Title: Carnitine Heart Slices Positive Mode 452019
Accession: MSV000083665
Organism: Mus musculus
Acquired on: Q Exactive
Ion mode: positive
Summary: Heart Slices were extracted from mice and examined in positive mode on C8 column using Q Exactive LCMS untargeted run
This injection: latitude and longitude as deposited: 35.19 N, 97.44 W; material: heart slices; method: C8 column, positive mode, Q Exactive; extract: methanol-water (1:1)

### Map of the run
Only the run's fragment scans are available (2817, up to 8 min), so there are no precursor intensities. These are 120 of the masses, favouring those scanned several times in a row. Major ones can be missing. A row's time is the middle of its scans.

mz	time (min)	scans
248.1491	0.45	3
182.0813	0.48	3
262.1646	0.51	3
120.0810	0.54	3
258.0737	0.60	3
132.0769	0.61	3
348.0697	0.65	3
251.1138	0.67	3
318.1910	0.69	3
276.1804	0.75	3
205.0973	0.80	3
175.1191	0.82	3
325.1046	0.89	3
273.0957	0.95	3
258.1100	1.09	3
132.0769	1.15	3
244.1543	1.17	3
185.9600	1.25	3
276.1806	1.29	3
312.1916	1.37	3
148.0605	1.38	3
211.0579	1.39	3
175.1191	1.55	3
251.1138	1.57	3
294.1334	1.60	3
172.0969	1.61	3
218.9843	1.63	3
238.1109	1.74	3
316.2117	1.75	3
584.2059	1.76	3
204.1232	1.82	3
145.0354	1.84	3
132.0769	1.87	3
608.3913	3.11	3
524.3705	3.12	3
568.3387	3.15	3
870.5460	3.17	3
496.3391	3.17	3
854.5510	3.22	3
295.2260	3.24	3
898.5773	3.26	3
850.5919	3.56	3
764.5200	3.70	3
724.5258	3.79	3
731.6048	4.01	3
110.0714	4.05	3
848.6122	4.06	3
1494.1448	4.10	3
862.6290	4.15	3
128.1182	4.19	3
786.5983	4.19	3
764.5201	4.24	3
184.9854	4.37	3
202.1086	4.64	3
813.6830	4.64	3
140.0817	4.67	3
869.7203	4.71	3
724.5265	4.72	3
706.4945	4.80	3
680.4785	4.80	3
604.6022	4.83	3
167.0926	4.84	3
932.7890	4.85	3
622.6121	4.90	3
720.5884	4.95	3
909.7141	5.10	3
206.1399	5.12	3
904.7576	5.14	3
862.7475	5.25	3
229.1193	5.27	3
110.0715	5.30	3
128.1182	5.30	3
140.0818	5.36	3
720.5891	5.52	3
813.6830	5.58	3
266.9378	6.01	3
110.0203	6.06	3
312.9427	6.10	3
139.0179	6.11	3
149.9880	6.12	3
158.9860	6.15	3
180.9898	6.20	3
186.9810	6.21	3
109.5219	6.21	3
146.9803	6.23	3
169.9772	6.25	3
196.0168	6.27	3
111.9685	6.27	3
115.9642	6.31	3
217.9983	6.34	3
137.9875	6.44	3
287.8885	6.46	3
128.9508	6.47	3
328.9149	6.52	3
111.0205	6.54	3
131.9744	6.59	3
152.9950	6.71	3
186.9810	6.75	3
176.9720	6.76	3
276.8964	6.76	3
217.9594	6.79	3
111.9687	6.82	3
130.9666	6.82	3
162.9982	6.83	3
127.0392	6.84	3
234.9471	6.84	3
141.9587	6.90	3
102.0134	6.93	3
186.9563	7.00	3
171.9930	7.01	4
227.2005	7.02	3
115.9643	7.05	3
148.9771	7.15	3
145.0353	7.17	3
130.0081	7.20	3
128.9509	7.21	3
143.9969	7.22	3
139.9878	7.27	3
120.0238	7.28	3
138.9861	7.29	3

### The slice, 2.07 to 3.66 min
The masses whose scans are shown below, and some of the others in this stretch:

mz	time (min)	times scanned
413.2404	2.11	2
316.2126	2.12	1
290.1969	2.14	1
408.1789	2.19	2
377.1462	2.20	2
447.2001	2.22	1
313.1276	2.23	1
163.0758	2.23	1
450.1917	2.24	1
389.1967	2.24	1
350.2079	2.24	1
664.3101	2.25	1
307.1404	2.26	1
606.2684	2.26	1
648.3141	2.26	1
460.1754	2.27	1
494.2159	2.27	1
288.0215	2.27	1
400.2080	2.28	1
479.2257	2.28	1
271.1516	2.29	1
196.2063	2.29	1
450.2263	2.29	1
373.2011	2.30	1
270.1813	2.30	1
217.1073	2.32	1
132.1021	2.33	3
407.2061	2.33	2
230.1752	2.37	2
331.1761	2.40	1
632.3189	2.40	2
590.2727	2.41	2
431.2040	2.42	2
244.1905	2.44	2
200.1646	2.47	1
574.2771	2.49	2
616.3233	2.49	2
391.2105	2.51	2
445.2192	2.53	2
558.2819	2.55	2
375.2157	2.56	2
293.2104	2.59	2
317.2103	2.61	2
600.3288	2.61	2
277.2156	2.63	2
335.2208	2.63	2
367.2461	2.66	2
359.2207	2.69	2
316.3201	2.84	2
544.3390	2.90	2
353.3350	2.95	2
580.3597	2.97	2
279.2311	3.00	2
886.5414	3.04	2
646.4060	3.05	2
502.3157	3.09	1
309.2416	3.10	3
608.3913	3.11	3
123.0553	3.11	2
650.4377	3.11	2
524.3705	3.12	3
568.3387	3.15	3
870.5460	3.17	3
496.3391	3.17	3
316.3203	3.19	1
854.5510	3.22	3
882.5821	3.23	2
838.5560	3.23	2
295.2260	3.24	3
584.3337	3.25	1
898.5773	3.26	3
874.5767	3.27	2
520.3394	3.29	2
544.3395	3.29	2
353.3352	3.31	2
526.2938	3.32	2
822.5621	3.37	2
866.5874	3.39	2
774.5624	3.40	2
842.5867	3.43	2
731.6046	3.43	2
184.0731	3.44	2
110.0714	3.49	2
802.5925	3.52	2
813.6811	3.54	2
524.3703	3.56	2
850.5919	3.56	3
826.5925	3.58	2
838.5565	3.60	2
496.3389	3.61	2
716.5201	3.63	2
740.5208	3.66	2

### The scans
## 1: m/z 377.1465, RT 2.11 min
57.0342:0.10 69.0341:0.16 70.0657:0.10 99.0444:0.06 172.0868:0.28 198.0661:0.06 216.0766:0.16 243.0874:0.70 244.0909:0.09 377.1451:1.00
[M+H]+ of Riboflavin (C17H20N4O6); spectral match. c1(=O)[nH]c(=O)nc2n(CC(O)C(O)C(O)CO)c3cc(C)c(C)cc3nc1-2.
Annotated peaks:
  57.0342: C3H5O+
  69.0341: C4H5O+
  99.0444: C5H7O2+
  172.0868: C10H10N3+
  198.0661: C11H8N3O+
  216.0766: C11H10N3O2+
  377.1451: C17H21N4O6+ (precursor)

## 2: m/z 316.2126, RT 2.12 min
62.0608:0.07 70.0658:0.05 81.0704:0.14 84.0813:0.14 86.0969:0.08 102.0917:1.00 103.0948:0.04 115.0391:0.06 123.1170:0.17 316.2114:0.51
Ion C16H30NO5+, likely [M+H]+ of C16H29NO5; structure open. Estimated probability 0.95. Class: Fatty Acyls.
Structure candidates for C16H29NO5 [M+H]+, most likely first:
  COC(=O)CCC(=O)OCCN1C(C)(C)CC(O)CC1(C)C, p=10%
  CC1(C)CC(OC(=O)CCCC(=O)O)CC(C)(C)N1CCO (in silico), p=4%
  COC(=O)CCC(=O)OC1CC(C)(C)N(CCO)C(C)(C)C1 (in silico), p=4%
  none of these, p=82%
Annotated peaks:
  62.0608: C2H8NO+
  70.0658: C4H8N+
  81.0704: C6H9+
  84.0813: C5H10N+
  86.0969: C5H12N+
  102.0917: C5H12NO+
  115.0391: C5H7O3+
  123.1170: C9H15+
  316.2114: C16H30NO5+ (precursor)

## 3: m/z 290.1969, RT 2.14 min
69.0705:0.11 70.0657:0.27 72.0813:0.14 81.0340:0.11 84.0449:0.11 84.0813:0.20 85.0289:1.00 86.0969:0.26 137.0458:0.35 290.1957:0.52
Lipid: CAR 7:0;O (C14H27NO5, [M+H]+).
Annotated peaks:
  69.0705: C5H9+
  70.0657: C4H8N+
  72.0813: C4H10N+
  81.0340: C5H5O+
  84.0449: C4H6NO+
  84.0813: C5H10N+
  85.0289: C4H5O2+
  86.0969: C5H12N+
  137.0458: C4H9O5+
  290.1957: C14H28NO5+ (precursor)

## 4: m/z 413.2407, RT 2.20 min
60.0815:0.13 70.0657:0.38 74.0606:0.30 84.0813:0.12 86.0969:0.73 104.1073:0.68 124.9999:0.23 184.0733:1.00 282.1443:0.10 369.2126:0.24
Formula only (level 4): C17H37N2O7P, [M+H]+.
Annotated peaks:
  60.0815: C3H10N+
  70.0657: C4H8N+
  74.0606: C3H8NO+
  84.0813: C5H10N+
  86.0969: C5H12N+
  104.1073: C5H14NO+
  124.9999: C2H6O4P+

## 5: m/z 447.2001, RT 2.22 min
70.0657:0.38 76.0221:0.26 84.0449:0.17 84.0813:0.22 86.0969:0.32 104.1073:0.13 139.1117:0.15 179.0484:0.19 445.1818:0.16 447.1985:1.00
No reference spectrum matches. No formula scored well. Low-mass fragments fit 104.1073 C5H14NO+, 86.0969 C5H12N+, 84.0813 C5H10N+, 84.0449 C4H6NO+, 70.0657 C4H8N+.

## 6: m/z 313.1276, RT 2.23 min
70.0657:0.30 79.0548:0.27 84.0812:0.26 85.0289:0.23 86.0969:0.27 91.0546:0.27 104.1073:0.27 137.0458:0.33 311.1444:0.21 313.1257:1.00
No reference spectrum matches. No formula scored well. Low-mass fragments fit 104.1073 C5H14NO+, 91.0546 C7H7+, 86.0969 C5H12N+, 85.0289 C4H5O2+, 84.0812 C5H10N+, 79.0548 C6H7+, 70.0657 C4H8N+.

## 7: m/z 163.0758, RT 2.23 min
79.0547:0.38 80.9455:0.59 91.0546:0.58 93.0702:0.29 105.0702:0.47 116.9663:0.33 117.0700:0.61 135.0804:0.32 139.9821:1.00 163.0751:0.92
Composition C10H11O2+; not identified further. Estimated probability 0.91.
Annotated peaks:
  79.0547: C6H7+
  91.0546: C7H7+
  93.0702: C7H9+
  105.0702: C8H9+
  117.0700: C9H9+
  135.0804: C9H11O+
  163.0751: C10H11O2+ (precursor)

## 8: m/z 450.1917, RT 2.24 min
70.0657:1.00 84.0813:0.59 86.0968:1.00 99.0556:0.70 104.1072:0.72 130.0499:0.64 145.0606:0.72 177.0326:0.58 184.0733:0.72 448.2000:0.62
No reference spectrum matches. No formula scored well. Low-mass fragments fit 145.0606 C5H9N2O3+, 130.0499 C5H8NO3+, 104.1072 C5H14NO+, 99.0556 C4H7N2O+, 86.0968 C5H12N+, 84.0813 C5H10N+, 70.0657 C4H8N+.

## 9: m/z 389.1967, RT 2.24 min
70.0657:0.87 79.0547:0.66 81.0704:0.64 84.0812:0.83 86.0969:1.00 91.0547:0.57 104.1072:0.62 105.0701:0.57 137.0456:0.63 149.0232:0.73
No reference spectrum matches. No formula scored well. Low-mass fragments fit 105.0701 C8H9+, 104.1072 C5H14NO+, 91.0547 C7H7+, 86.0969 C5H12N+, 84.0812 C5H10N+, 81.0704 C6H9+, 79.0547 C6H7+, 70.0657 C4H8N+.

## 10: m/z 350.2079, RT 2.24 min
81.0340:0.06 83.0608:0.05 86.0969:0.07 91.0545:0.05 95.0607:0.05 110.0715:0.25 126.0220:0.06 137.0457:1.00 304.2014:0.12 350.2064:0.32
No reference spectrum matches. No formula scored well. Low-mass fragments fit 110.0715 C5H8N3+, 91.0545 C7H7+, 86.0969 C5H12N+, 81.0340 C5H5O+.

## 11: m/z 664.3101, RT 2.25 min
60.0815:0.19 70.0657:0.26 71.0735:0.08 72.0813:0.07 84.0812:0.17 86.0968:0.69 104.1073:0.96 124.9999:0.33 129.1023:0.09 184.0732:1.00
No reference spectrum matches. No formula scored well. Low-mass fragments fit 104.1073 C5H14NO+, 86.0968 C5H12N+, 84.0812 C5H10N+, 72.0813 C4H10N+, 70.0657 C4H8N+, 60.0815 C3H10N+.

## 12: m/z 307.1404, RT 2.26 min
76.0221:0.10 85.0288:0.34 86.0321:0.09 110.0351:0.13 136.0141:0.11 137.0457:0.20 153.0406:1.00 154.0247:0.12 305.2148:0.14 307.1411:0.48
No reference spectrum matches. No formula scored well. Low-mass fragments fit 110.0351 C4H4N3O+, 85.0288 C4H5O2+.

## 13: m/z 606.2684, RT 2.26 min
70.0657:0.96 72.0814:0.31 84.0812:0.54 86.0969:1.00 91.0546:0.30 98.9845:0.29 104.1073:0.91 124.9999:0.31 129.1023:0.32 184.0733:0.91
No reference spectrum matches. No formula scored well. Low-mass fragments fit 104.1073 C5H14NO+, 91.0546 C7H7+, 86.0969 C5H12N+, 84.0812 C5H10N+, 72.0814 C4H10N+, 70.0657 C4H8N+.

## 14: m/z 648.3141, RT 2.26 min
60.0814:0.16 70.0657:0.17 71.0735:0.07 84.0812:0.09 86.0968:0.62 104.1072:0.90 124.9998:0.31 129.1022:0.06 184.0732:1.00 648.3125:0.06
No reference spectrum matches. No formula scored well. Low-mass fragments fit 104.1072 C5H14NO+, 86.0968 C5H12N+, 84.0812 C5H10N+, 70.0657 C4H8N+, 60.0814 C3H10N+.

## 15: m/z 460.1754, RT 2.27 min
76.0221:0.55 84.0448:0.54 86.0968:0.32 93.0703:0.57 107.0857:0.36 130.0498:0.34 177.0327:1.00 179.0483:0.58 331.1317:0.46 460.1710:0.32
Tentative composition C19H30N3O8S+. Estimated probability 0.59.
Structure candidates for C19H29N3O8S [M+H]+, most likely first:
  CCC=CC=CC(CC(=O)O)SCC(NC(=O)CCC(N)C(=O)O)C(=O)NCC(=O)O (in silico), p=18%
  none of these, p=82%
Annotated peaks:
  76.0221: C2H6NS+
  84.0448: C4H6NO+
  86.0968: C5H12N+
  93.0703: C7H9+
  107.0857: C8H11+
  130.0498: C5H8NO3+
  331.1317: C14H23N2O5S+
  460.1710: C19H30N3O8S+ (precursor)

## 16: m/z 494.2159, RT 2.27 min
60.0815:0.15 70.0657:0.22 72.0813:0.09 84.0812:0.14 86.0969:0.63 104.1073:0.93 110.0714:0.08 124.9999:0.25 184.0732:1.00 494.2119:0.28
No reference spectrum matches. No formula scored well. Low-mass fragments fit 110.0714 C5H8N3+, 104.1073 C5H14NO+, 86.0969 C5H12N+, 84.0812 C5H10N+, 72.0813 C4H10N+, 70.0657 C4H8N+, 60.0815 C3H10N+.

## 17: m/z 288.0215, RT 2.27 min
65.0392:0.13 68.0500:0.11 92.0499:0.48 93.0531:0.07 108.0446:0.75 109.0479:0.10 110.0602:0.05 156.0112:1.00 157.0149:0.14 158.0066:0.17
Tentatively Cc1onc(NS(=O)(=O)c2ccc(N)cc2)c1Cl (C10H10ClN3O3S, [M+H]+). This scan alone may not settle the call. Estimated probability 0.55.
Structure candidates for C10H10ClN3O3S [M+H]+, most likely first:
  Cc1onc(NS(=O)(=O)c2ccc(N)cc2)c1Cl, p=55%
  none of these, p=45%
Annotated peaks:
  65.0392: C5H5+
  68.0500: C4H6N+
  92.0499: C6H6N+
  108.0446: C6H6NO+
  110.0602: C6H8NO+
  156.0112: C6H6NO2S+

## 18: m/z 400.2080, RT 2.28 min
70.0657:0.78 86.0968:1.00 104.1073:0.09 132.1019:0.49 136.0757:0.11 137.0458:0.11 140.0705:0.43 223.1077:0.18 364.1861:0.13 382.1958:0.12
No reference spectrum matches. Tentative formulas, best first: C18H30N3O7+, score 0.21. Low-mass fragments fit 104.1073 C5H14NO+, 86.0968 C5H12N+, 70.0657 C4H8N+.

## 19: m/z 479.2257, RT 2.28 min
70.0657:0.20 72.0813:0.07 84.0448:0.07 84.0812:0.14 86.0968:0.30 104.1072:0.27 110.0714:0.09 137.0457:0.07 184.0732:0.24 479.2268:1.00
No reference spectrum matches. No formula scored well. Low-mass fragments fit 110.0714 C5H8N3+, 104.1072 C5H14NO+, 86.0968 C5H12N+, 84.0812 C5H10N+, 84.0448 C4H6NO+, 72.0813 C4H10N+, 70.0657 C4H8N+.

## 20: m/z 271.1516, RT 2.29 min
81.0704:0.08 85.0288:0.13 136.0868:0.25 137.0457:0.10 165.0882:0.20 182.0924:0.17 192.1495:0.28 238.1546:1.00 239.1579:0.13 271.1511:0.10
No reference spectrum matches. No formula scored well. Low-mass fragments fit 136.0868 C7H10N3+, 81.0704 C6H9+.

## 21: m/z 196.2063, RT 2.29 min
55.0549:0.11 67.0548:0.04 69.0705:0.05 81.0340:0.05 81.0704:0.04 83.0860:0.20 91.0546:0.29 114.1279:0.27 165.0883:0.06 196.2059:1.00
Ion C13H26N+, likely [M+H]+ of C13H25N; structure open. Estimated probability 0.81.
Structure candidates for C13H25N [M+H]+, most likely first:
  N,N-Dicyclohexylmethylamine, CN(C1CCCCC1)C1CCCCC1, p=15%
  none of these, p=85%
Annotated peaks:
  55.0549: C4H7+
  67.0548: C5H7+
  69.0705: C5H9+
  81.0704: C6H9+
  83.0860: C6H11+
  114.1279: C7H16N+
  196.2059: C13H26N+ (precursor)

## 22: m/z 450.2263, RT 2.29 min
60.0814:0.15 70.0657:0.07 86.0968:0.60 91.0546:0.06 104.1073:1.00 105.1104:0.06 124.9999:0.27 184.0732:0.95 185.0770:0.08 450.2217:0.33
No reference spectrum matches. No formula scored well. Low-mass fragments fit 104.1073 C5H14NO+, 91.0546 C7H7+, 86.0968 C5H12N+, 70.0657 C4H8N+, 60.0814 C3H10N+.

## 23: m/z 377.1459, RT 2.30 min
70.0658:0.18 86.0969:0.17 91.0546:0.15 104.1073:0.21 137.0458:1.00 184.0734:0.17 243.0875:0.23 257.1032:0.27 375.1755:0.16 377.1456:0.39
Tentatively Riboflavin, Cc1cc2nc3c(=O)[nH]c(=O)nc-3n(CC(O)C(O)C(O)CO)c2cc1C (C17H20N4O6, [M+H]+). Estimated probability 0.61.
Structure candidates for C17H20N4O6 [M+H]+, most likely first:
  Riboflavin, Cc1cc2nc3c(=O)[nH]c(=O)nc-3n(CC(O)C(O)C(O)CO)c2cc1C, p=61%
  Cc1cc2nc3[nH]c(=O)n(CC(O)C(O)C(O)CO)c(=O)c3nc2cc1C, p=6%
  Cc1cc(CC(O)C(O)C(O)CO)c2nc3[nH]c(=O)[nH]c(=O)c3nc2c1C, p=6%
  Cc1ccc2nc3c(=O)[nH]c(=O)nc-3n(CC(O)C(O)C(O)CO)c2c1C, p=3%
  none of these, p=24%
Annotated peaks:
  70.0658: C4H8N+
  86.0969: C5H12N+
  91.0546: C7H7+
  104.1073: C5H14NO+
  377.1456: C17H21N4O6+ (precursor)

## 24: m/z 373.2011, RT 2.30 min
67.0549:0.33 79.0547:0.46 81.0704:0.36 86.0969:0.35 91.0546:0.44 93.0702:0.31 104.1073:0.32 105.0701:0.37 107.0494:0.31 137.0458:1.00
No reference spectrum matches. Tentative formulas, best first: C23H25N4O+, score 0.41. Low-mass fragments fit 107.0494 C7H7O+, 105.0701 C8H9+, 104.1073 C5H14NO+, 93.0702 C7H9+, 91.0546 C7H7+, 86.0969 C5H12N+, 81.0704 C6H9+, 79.0547 C6H7+, 67.0549 C5H7+.

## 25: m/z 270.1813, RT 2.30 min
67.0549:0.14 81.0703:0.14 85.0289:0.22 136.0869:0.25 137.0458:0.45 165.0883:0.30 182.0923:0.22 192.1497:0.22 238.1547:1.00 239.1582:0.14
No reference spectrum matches. No formula scored well. Low-mass fragments fit 136.0869 C7H10N3+, 85.0289 C4H5O2+, 81.0703 C6H9+, 67.0549 C5H7+.

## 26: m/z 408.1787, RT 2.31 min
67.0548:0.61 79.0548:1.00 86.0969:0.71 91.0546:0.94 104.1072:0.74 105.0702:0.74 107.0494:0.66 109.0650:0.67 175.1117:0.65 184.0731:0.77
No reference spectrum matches. Tentative formulas, best first: C24H26NO5+, score 0.36. Low-mass fragments fit 105.0702 C8H9+, 104.1072 C5H14NO+, 91.0546 C7H7+, 86.0969 C5H12N+, 79.0548 C6H7+, 67.0548 C5H7+.

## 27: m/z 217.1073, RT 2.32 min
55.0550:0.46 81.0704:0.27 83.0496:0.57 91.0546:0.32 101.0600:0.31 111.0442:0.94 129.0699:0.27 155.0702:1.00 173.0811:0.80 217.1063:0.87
Ion C10H17O5+, likely [M+H]+ of C10H16O5; structure open. This scan alone may not settle the call. Estimated probability 0.81.
Annotated peaks:
  55.0550: C4H7+
  81.0704: C6H9+
  83.0496: C5H7O+
  91.0546: C7H7+
  101.0600: C5H9O2+
  111.0442: C6H7O2+
  155.0702: C8H11O3+
  173.0811: C8H13O4+
  217.1063: C10H17O5+ (precursor)

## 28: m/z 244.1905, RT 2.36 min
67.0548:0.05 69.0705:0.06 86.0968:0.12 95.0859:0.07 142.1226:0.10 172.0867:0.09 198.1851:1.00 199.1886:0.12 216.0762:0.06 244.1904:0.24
Ion C13H26NO3+, likely [M+H]+ of C13H25NO3; structure open. Estimated probability 0.99.
Annotated peaks:
  67.0548: C5H7+
  69.0705: C5H9+
  86.0968: C5H12N+
  95.0859: C7H11+
  142.1226: C8H16NO+
  198.1851: C12H24NO+
  244.1904: C13H26NO3+ (precursor)

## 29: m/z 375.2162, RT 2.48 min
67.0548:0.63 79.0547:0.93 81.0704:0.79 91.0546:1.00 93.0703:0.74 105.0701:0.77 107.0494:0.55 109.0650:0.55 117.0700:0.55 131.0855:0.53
Composition C22H31O5+; not identified further. Estimated probability 0.99.
Annotated peaks:
  67.0548: C5H7+
  79.0547: C6H7+
  81.0704: C6H9+
  91.0546: C7H7+
  93.0703: C7H9+
  105.0701: C8H9+
  107.0494: C7H7O+
  109.0650: C7H9O+
  117.0700: C9H9+
  131.0855: C10H11+

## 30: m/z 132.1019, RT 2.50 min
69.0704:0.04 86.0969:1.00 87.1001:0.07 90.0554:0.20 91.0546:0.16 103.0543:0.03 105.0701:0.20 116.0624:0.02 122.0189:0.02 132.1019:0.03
Ion C6H14NO2+, likely [M+H]+ of C6H13NO2; structure open. Estimated probability 0.98. Class: Carboxylic acids and derivatives.
Structure candidates for C6H13NO2 [M+H]+, most likely first:
  Leucine, CC(C)CC(N)C(=O)O, p=15%
  Isoleucine, CCC(C)C(N)C(=O)O, p=4%
  Norleucine, CCCCC(N)C(=O)O, p=4%
  none of these, p=77%
Annotated peaks:
  86.0969: C5H12N+
  90.0554: C3H8NO2+
  132.1019: C6H14NO2+ (precursor)

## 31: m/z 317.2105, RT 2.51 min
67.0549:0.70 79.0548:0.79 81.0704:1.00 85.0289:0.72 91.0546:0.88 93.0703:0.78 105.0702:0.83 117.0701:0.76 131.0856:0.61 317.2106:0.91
Formula only (level 4): ion C20H29O3+; adduct uncertain.
Annotated peaks:
  67.0549: C5H7+
  79.0548: C6H7+
  81.0704: C6H9+
  85.0289: C4H5O2+
  91.0546: C7H7+
  93.0703: C7H9+
  105.0702: C8H9+
  117.0701: C9H9+
  131.0856: C10H11+
  317.2106: C20H29O3+ (precursor)

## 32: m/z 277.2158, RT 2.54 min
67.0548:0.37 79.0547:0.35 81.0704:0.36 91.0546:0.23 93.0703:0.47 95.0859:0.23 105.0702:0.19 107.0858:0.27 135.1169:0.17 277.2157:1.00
Composition C18H29O2+; not identified further. Estimated probability 1.00.
Annotated peaks:
  67.0548: C5H7+
  79.0547: C6H7+
  81.0704: C6H9+
  91.0546: C7H7+
  93.0703: C7H9+
  95.0859: C7H11+
  105.0702: C8H9+
  107.0858: C8H11+
  135.1169: C10H15+
  277.2157: C18H29O2+ (precursor)

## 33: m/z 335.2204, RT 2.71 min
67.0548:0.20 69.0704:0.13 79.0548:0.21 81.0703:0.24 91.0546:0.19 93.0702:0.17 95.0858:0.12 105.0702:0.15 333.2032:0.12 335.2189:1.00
Formula C20H30O4, ion [M+H]+. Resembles 7-hydroxy-1,4a-dimethyl-9-oxo-7-propan-2-yl-2,3,4,4b,5,6,10,10a-octahydrophenanthrene-1-carboxylic acid (C12CCC(O)(C(C)C)C=C1C(=O)CC1C(C)(C(=O)O)CCCC21C) but not peak for peak; possibly an isomer. The isomer 14-deoxyandrographolide (C=C1CCC2C(C)(CO)C(O)CCC2(C)C1CCC1=CCOC1=O) fits about as well.
Annotated peaks:
  67.0548: C5H7+
  69.0704: C5H9+
  79.0548: C6H7+
  81.0703: C6H9+
  91.0546: C7H7+
  93.0702: C7H9+
  95.0858: C7H11+
  105.0702: C8H9+
  335.2189: C20H31O4+ (precursor)

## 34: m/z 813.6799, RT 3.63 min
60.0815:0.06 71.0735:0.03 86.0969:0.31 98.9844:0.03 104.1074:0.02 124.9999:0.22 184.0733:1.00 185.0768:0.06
SM 42:2;O2, C47H93N2O6P, [M+H]+; sphingomyelin by its class-specific fragments.
Annotated peaks:
  60.0815: C3H10N+
  86.0969: C5H12N+
  124.9999: C2H6O4P+

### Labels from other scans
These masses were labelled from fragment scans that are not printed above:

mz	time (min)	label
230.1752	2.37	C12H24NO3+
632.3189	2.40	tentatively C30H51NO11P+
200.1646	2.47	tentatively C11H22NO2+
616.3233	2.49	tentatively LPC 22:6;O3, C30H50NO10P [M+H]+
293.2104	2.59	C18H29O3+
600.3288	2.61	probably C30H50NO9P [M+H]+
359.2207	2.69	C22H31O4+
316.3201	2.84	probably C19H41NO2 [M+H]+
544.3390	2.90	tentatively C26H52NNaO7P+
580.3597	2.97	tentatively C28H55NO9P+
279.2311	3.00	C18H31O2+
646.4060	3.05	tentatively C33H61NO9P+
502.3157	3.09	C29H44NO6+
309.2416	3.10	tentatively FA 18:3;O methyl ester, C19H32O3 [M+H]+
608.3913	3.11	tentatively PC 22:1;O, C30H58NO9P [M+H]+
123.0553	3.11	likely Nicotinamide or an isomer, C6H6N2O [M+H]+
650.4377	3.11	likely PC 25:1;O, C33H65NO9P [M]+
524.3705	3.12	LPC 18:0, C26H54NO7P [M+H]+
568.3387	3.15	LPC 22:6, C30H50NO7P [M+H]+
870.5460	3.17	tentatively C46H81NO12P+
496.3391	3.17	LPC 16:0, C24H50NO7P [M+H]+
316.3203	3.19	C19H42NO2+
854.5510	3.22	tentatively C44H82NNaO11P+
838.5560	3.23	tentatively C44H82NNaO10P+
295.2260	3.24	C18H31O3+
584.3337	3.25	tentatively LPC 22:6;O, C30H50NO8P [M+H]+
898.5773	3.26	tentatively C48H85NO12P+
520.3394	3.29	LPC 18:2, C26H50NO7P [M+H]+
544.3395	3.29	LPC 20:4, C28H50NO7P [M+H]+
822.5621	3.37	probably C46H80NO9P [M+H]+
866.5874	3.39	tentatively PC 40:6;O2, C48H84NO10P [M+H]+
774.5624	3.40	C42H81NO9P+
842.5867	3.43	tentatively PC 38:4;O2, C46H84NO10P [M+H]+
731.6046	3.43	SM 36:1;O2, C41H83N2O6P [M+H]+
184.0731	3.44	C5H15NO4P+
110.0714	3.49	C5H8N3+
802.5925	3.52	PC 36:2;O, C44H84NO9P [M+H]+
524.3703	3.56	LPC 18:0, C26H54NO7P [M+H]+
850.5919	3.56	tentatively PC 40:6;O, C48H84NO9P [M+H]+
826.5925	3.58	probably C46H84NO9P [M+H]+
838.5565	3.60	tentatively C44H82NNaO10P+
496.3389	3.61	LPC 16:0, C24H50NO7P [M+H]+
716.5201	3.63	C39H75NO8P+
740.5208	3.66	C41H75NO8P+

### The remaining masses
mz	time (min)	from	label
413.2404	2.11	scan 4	probably C17H37N2O7P [M+H]+
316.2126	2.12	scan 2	probably C16H29NO5 [M+H]+
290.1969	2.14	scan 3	CAR 7:0;O, C14H27NO5 [M+H]+
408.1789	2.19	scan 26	no label
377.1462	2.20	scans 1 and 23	putatively Riboflavin, C17H20N4O6 [M+H]+
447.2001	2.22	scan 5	no label
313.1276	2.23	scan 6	no label
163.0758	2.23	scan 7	C10H11O2+
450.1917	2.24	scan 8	no label
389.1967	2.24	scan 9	no label
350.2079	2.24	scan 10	no label
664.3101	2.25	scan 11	no label
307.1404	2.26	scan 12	no label
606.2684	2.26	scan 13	no label
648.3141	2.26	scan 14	no label
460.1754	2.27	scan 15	tentatively C19H30N3O8S+
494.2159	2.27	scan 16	no label
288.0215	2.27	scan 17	tentatively Cc1onc(NS(=O)(=O)c2ccc(N)cc2)c1Cl, C10H10ClN3O3S [M+H]+, often an added standard
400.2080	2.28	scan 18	no label
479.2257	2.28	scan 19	no label
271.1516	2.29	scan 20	no label
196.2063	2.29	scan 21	probably C13H25N [M+H]+
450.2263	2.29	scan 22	no label
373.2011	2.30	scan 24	no label
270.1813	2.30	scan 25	no label
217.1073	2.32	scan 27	probably C10H16O5 [M+H]+
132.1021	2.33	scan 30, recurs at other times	probably C6H13NO2 [M+H]+ (perhaps background, or a peak's tail)
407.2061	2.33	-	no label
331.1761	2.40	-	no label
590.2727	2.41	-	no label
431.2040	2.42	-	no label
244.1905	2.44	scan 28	probably C13H25NO3 [M+H]+
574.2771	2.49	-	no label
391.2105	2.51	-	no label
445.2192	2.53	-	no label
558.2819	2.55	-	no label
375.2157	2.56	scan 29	C22H31O5+
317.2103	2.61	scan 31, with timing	probably [M+H-H2O]+ of the molecule that gives 335.2208 (C20H30O4)
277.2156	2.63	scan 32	C18H29O2+
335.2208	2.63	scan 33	tentatively 7-hydroxy-1,4a-dimethyl-9-oxo-7-propan-2-yl-2,3,4,4b,5,6,10,10a-octahydrophenanthrene-1-carboxylic acid or an isomer, C20H30O4 [M+H]+
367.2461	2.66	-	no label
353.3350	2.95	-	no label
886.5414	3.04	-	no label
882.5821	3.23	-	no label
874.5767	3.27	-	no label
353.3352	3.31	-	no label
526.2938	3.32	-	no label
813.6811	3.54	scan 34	SM 42:2;O2, C47H93N2O6P [M+H]+

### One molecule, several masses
- At 2.63 min, 2 masses probably come from one molecule, tentatively 7-hydroxy-1,4a-dimethyl-9-oxo-7-propan-2-yl-2,3,4,4b,5,6,10,10a-octahydrophenanthrene-1-carboxylic acid or an isomer (C20H30O4): 335.2208 [M+H]+ and 317.2103 [M+H-H2O]+.